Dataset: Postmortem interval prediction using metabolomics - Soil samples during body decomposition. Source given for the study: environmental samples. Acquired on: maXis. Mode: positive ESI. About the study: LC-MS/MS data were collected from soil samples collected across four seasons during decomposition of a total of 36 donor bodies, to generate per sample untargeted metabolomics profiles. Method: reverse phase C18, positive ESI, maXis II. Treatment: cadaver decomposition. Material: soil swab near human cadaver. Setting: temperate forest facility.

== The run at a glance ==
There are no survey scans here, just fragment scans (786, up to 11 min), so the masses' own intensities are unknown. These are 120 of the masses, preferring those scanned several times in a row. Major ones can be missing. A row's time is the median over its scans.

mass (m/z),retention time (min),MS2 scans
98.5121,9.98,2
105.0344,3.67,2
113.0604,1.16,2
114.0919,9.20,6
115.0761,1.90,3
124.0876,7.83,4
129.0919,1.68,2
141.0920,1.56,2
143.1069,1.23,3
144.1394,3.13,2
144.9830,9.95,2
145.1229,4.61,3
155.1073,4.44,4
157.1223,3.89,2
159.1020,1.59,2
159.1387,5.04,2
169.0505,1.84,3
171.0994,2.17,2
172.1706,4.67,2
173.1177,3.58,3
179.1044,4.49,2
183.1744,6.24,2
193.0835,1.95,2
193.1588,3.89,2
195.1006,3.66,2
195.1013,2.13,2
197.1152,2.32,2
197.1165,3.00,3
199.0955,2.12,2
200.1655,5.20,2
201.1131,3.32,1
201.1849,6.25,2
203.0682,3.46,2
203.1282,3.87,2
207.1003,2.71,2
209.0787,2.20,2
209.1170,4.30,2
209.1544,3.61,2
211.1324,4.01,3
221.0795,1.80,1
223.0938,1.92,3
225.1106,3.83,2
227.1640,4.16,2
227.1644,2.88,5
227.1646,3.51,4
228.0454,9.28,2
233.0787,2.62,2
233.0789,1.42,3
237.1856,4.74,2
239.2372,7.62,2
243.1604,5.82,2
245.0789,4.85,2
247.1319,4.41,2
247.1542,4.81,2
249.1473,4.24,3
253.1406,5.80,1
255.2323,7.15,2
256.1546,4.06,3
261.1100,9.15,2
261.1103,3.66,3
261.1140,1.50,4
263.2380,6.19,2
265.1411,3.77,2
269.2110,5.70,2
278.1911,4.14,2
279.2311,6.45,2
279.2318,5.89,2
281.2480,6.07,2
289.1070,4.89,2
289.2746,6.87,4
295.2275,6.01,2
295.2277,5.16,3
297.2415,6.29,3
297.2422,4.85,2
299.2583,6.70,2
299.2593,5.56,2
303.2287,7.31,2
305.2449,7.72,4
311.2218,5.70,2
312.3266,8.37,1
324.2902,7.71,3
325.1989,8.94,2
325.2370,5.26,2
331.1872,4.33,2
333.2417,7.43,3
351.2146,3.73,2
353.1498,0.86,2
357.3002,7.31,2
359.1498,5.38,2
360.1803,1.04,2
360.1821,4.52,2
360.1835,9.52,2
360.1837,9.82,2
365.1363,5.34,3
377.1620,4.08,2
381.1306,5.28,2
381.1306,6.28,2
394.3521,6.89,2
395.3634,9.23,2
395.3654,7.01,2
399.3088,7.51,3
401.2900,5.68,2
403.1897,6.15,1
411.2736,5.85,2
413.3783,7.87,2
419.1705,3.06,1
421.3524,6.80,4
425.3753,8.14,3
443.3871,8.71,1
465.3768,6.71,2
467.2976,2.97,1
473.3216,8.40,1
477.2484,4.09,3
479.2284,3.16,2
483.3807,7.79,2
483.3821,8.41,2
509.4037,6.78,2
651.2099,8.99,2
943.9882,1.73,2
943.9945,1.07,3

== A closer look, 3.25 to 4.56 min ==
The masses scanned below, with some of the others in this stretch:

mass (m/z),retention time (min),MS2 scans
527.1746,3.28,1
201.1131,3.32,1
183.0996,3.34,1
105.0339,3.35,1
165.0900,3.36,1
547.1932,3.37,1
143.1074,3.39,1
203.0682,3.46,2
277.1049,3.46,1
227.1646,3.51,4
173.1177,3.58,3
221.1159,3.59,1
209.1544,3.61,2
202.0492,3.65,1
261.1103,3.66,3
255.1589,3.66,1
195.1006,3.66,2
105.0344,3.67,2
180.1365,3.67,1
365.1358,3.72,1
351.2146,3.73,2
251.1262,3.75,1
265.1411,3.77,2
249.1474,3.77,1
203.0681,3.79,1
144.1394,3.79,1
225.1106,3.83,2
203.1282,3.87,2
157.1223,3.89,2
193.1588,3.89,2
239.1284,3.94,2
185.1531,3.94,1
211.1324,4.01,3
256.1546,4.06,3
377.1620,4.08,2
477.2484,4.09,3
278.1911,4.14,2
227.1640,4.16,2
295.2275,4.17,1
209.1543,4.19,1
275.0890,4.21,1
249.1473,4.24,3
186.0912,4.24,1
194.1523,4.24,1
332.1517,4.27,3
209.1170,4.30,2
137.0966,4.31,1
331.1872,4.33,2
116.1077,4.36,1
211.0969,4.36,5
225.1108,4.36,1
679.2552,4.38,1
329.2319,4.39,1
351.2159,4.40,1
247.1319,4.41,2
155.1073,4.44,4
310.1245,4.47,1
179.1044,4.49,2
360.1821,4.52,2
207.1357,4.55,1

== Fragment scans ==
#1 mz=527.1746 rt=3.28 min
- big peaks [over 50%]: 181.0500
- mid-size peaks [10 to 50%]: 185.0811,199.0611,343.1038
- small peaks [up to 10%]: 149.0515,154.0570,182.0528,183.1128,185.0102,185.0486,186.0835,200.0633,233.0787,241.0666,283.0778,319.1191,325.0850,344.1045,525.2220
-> Tentatively COc1cc(C(=O)OCC2OC(Oc3cc(OC)c(OC)c(OC)c3)C(O)C(O)C2O)cc(OC)c1O or a related isomer (C24H30O13, [M+H]+). Class: Tannins.
Candidates for C24H30O13 [M+H]+, with the chance of each: 12% COc1cc(C(=O)OCC2OC(Oc3cc(OC)c(OC)c(OC)c3)C(O)C(O)C2O)cc(OC)c1O | 4% COc1cc(OC)c(OC2OC(COC(=O)c3cc(OC)c(O)c(OC)c3)C(O)C(O)C2O)c(OC)c1 (in silico) | 84% none of these
Peaks: 343.1038 = C15H19O9+ | 199.0611 = C9H11O5+ | 185.0811 = C9H13O4+ | 181.0500 = C9H9O4+

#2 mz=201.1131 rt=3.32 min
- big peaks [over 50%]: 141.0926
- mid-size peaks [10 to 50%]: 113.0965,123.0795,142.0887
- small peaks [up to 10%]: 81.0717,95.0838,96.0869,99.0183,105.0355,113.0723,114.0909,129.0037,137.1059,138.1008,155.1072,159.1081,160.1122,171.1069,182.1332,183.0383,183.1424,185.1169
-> Best ion formula, uncertain: C10H17O4+.
Peaks: 141.0926 = C8H13O2+ (loss of C2H4O2) | 123.0795 = C8H11O+ (loss of C2H6O3) | 113.0965 = C7H13O+ (loss of C3H4O3) | 95.0838 = C7H11+

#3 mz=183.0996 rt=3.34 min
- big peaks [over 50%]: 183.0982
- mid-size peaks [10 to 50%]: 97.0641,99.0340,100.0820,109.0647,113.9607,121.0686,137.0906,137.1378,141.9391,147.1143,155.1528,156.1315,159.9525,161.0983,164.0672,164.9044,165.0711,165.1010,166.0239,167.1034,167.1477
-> Ion formula C6H11N6O+; adduct and structure open. A better scan would help confirm this.

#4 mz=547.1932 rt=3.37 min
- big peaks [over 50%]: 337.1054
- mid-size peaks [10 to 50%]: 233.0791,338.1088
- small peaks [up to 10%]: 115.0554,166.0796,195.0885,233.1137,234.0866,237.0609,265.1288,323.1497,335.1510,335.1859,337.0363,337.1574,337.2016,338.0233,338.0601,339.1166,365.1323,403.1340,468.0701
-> Candidate ion formulas, none certain: C29H32NaO9+ 0.12. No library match.

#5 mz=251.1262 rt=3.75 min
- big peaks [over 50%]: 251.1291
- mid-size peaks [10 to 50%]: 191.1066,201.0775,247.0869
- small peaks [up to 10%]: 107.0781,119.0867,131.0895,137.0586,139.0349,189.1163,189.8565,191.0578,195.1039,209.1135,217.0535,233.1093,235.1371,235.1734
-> Neutral losses: C2H4O2 to 191.1066, C5H8O4 to 119.0867. No confident formula. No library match.

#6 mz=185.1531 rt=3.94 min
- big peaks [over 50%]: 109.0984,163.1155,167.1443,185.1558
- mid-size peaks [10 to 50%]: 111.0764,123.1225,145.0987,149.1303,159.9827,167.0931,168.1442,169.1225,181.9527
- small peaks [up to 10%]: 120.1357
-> C11H21O2+; most likely C11H20O2 as [M+H]+. No structure assigned.

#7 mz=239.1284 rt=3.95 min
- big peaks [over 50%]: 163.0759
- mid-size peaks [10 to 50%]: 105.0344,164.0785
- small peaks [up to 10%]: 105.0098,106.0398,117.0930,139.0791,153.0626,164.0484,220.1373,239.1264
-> C13H19O4+; most likely C13H18O4 as [M+H]+. No structure assigned. Class: Benzene and substituted derivatives.
Peaks: 239.1264 = precursor | 163.0759 = C10H11O2+ (loss of C3H8O2) | 105.0344 = C7H5O+

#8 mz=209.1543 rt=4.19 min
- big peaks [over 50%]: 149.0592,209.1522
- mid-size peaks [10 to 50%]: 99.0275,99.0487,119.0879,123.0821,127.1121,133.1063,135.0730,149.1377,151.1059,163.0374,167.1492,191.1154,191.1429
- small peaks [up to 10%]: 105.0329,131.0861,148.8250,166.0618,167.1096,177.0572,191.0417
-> Best ion formula, uncertain: C13H21O2+. A better scan would help confirm this. Some main peaks are unassigned, so the spectrum may be mixed.

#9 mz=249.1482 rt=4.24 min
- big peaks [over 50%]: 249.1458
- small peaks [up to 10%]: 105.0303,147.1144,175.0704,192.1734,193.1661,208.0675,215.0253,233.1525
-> Best ion formula, uncertain: C13H22NaO3+. This ion alone may not settle the call.

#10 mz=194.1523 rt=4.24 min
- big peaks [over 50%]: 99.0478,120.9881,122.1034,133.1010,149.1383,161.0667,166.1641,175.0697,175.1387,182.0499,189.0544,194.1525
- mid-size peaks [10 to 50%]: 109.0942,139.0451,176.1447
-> Best ion formula, uncertain: C10H21NNaO+. This ion alone may not settle the call.

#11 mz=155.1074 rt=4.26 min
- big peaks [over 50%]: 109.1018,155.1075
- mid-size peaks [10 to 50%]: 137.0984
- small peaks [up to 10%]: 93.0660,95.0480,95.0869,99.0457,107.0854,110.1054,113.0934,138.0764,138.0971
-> C9H15O2+; most likely C9H14O2 as [M+H]+. No structure assigned.
Candidates for C9H14O2 [M+H]+, with the chance of each: 43% 2-nonen-4-olide, CCCCCC1C=CC(=O)O1 | 5% 2-butan-2-yl-2,3-dihydropyran-6-one, CCC(C)C1CC=CC(=O)O1 | 3% 2-butyl-3-methyl-2H-furan-5-one, CCCCC1OC(=O)C=C1C | 49% none of these
Peaks: 155.1075 = precursor | 109.1018 = C8H13+ (loss of CH2O2) | 95.0869 = C7H11+ (loss of C2H4O2)

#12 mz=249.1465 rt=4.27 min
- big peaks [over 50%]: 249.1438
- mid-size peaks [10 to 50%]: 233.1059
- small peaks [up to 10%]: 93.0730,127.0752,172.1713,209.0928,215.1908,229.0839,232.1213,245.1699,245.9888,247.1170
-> Best ion formula, uncertain: C13H22NaO3+. This ion alone may not settle the call.

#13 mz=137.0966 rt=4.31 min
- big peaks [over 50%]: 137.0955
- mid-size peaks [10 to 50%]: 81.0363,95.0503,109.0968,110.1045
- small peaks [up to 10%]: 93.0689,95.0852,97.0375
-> Ion formula C9H13O+; adduct and structure open. A better scan would help confirm this.

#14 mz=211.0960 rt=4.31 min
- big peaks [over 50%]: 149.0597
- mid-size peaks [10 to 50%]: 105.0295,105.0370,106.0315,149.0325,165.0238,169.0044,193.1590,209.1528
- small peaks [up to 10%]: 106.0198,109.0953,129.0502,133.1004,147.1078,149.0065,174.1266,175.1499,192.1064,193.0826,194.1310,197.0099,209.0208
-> C11H15O4+; most likely C11H14O4 as [M+H]+. No structure assigned.

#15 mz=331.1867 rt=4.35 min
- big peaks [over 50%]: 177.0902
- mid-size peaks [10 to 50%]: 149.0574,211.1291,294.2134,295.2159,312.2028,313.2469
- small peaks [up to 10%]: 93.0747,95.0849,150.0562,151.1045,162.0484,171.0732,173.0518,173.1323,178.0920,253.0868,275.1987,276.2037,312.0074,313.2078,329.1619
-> Best ion formula, uncertain: C18H28NaO4+.
Peaks: 211.1291 = C10H20NaO3+ | 173.1323 = C13H17+ | 149.0574 = C7H10NaO2+

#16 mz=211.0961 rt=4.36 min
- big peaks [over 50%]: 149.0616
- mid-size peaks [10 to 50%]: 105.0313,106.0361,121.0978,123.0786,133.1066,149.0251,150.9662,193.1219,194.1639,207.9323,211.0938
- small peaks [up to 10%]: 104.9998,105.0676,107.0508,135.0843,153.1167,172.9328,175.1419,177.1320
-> Best ion formula, uncertain: C11H15O4+. A better scan would help confirm this. Some main peaks are unassigned, so the spectrum may be mixed.

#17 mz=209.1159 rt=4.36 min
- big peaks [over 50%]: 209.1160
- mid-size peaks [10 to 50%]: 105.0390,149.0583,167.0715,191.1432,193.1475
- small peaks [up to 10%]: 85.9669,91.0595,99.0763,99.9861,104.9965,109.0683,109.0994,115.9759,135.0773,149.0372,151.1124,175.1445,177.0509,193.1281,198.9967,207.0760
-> Best ion formula, uncertain: C12H17O3+.

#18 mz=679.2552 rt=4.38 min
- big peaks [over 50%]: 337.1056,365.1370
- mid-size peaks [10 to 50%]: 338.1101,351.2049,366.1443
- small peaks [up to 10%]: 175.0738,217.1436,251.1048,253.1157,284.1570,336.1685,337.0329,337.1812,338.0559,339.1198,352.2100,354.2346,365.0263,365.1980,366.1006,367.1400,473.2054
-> Candidate ion formulas, none certain: C33H43O15+ 0.35. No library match.

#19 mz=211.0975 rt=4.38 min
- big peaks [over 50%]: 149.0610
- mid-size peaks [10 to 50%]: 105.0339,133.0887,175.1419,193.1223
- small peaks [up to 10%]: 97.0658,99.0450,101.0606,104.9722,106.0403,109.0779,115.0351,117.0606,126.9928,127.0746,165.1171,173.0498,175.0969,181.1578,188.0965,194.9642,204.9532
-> Best ion formula, uncertain: C11H15O4+.
Candidates for C11H14O4 [M+H]+, with the chance of each: 44% 2-(2-Hydroxyethoxy)ethyl benzoate, O=C(OCCOCCO)c1ccccc1 | 56% none of these
Peaks: 149.0610 = C9H9O2+ (loss of C2H6O2) | 127.0746 = C7H11O2+ (loss of C4H4O2) | 105.0339 = C7H5O+ | 101.0606 = C5H9O2+ | 99.0450 = C5H7O2+ | 97.0658 = C6H9O+

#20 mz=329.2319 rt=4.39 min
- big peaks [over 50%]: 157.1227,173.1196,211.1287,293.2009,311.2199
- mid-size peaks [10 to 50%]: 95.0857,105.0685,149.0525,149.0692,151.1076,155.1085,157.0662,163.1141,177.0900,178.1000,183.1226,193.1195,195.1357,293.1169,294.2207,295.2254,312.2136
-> Best ion formula, uncertain: C18H33O5+. A better scan would help confirm this. Some main peaks are unassigned, so the spectrum may be mixed.

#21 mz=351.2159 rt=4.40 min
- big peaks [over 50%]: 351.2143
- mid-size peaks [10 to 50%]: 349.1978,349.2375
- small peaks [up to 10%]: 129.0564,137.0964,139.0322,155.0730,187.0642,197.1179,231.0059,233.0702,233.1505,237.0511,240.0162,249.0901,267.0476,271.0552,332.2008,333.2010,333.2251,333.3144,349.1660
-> Ion formula C18H32NaO5+; adduct and structure open. This ion alone may not settle the call.

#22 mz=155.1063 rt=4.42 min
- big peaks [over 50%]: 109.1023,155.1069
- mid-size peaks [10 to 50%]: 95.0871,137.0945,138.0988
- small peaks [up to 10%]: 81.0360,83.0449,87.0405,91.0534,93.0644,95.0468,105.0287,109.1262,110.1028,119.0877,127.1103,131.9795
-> C9H15O2+; most likely C9H14O2 as [M+H]+. No structure assigned. A better scan would help confirm this.
Candidates for C9H14O2 [M+H]+, with the chance of each: 34% 4-methyl-2-propan-2-yl-2,3-dihydropyran-6-one, CC1=CC(=O)OC(C(C)C)C1 | 14% 2-nonen-4-olide, CCCCCC1C=CC(=O)O1 | 3% 2-butan-2-yl-2,3-dihydropyran-6-one, CCC(C)C1CC=CC(=O)O1 | 3% 2-butyl-3-methyl-2H-furan-5-one, CCCCC1OC(=O)C=C1C | 3% 2-(3-methylcyclohexen-1-yl)acetic acid, CC1C=C(CC(=O)O)CCC1 | 43% none of these
Peaks: 155.1069 = precursor | 137.0945 = C9H13O+ (loss of H2O) | 127.1103 = C8H15O+ (loss of CO) | 109.1023 = C8H13+ (loss of CH2O2) | 95.0871 = C7H11+ (loss of C2H4O2) | 91.0534 = C7H7+

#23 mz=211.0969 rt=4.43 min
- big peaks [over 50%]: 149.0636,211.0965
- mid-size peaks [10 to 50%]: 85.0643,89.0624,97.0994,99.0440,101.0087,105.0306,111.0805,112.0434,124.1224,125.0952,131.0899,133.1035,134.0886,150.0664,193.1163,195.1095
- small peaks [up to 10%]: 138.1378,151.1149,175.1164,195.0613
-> Best ion formula, uncertain: C11H15O4+.

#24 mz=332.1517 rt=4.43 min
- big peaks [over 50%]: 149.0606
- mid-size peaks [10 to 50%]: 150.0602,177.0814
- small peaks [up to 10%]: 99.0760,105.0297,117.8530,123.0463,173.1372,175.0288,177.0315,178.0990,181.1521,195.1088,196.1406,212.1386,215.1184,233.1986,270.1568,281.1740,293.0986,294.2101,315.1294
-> Best ion formula, uncertain: C18H22NO5+. A better scan would help confirm this.
Peaks: 149.0606 = C9H9O2+

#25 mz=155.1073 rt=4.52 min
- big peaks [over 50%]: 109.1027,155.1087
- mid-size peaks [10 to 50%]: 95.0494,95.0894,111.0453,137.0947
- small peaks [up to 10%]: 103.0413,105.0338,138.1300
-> Neutral losses: CH2O2 to 109.1027. Candidate ion formulas, none certain: C9H15O2+ 0.85. If right, neutral C9H14O2, [M+H]+. Under C9H15O2+: fragments: 137.0947 C9H13O+, 111.0453 C6H7O2+, 109.1027 C8H13+, 95.0494 C6H7O+. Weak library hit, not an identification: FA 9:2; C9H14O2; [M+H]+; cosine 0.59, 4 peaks.

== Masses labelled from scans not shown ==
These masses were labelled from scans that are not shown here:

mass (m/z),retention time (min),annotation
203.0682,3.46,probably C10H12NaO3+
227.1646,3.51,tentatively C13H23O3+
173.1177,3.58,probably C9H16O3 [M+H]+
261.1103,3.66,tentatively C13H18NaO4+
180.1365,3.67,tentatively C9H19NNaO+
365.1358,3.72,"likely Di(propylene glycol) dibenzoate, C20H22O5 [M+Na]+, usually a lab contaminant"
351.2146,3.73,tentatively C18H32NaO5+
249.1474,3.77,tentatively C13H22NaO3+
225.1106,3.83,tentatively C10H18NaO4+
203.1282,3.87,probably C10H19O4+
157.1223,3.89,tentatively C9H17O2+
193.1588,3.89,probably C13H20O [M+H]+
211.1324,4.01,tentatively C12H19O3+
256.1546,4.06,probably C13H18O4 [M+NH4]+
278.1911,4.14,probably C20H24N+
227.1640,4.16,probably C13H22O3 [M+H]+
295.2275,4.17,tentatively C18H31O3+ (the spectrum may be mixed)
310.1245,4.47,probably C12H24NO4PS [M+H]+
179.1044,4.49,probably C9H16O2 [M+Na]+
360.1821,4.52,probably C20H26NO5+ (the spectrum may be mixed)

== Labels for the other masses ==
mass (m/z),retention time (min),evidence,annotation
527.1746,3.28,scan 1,"tentatively COc1cc(C(=O)OCC2OC(Oc3cc(OC)c(OC)c(OC)c3)C(O)C(O)C2O)cc(OC)c1O or an isomer, C24H30O13 [M+H]+"
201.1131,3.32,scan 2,tentatively C10H17O4+
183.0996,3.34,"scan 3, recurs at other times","probably C6H11N6O+ (perhaps background, or a peak's tail)"
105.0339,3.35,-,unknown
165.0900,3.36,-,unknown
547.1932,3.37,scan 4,unknown
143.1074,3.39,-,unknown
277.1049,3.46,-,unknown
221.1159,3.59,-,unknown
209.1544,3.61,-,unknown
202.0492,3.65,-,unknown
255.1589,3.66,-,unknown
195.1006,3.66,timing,probably [M+Na]+ of the molecule that gives 173.1177 (C9H16O3)
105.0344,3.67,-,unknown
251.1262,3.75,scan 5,unknown
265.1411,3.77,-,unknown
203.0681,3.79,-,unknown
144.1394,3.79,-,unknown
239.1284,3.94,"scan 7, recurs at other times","probably C13H18O4 [M+H]+ (perhaps background, or a peak's tail)"
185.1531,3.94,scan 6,probably C11H20O2 [M+H]+
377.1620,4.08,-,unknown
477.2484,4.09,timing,probably [2M+H]+ of the molecule that gives 256.1546 (C13H18O4)
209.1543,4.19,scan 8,tentatively C13H21O2+ (the spectrum may be mixed)
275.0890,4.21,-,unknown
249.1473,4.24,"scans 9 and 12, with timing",probably [M+Na]+ of the molecule that gives 227.1640 (C13H22O3)
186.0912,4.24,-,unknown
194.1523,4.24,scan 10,tentatively C10H21NNaO+
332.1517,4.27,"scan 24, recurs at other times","tentatively C18H22NO5+ (perhaps background, or a peak's tail)"
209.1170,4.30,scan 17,tentatively C12H17O3+
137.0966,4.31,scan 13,probably C9H13O+
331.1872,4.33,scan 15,tentatively C18H28NaO4+
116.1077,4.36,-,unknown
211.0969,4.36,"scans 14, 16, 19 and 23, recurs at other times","probably C11H14O4 [M+H]+ (perhaps background, or a peak's tail)"
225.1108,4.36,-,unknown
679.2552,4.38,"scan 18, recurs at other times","unknown (perhaps background, or a peak's tail)"
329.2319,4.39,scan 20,tentatively C18H33O5+ (the spectrum may be mixed)
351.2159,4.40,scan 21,probably C18H32NaO5+
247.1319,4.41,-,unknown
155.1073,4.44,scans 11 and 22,probably C9H14O2 [M+H]+
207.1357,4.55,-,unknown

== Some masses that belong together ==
- At 3.58 min, 2 masses probably come from one molecule, C9H16O3: 173.1177 [M+H]+ and 195.1006 [M+Na]+.
- At 4.06 min, 2 masses probably come from one molecule, C13H18O4: 256.1546 [M+NH4]+ and 477.2484 [2M+H]+.
- At 4.16 min, 2 masses probably come from one molecule, C13H22O3: 227.1640 [M+H]+ and 249.1473 [M+Na]+.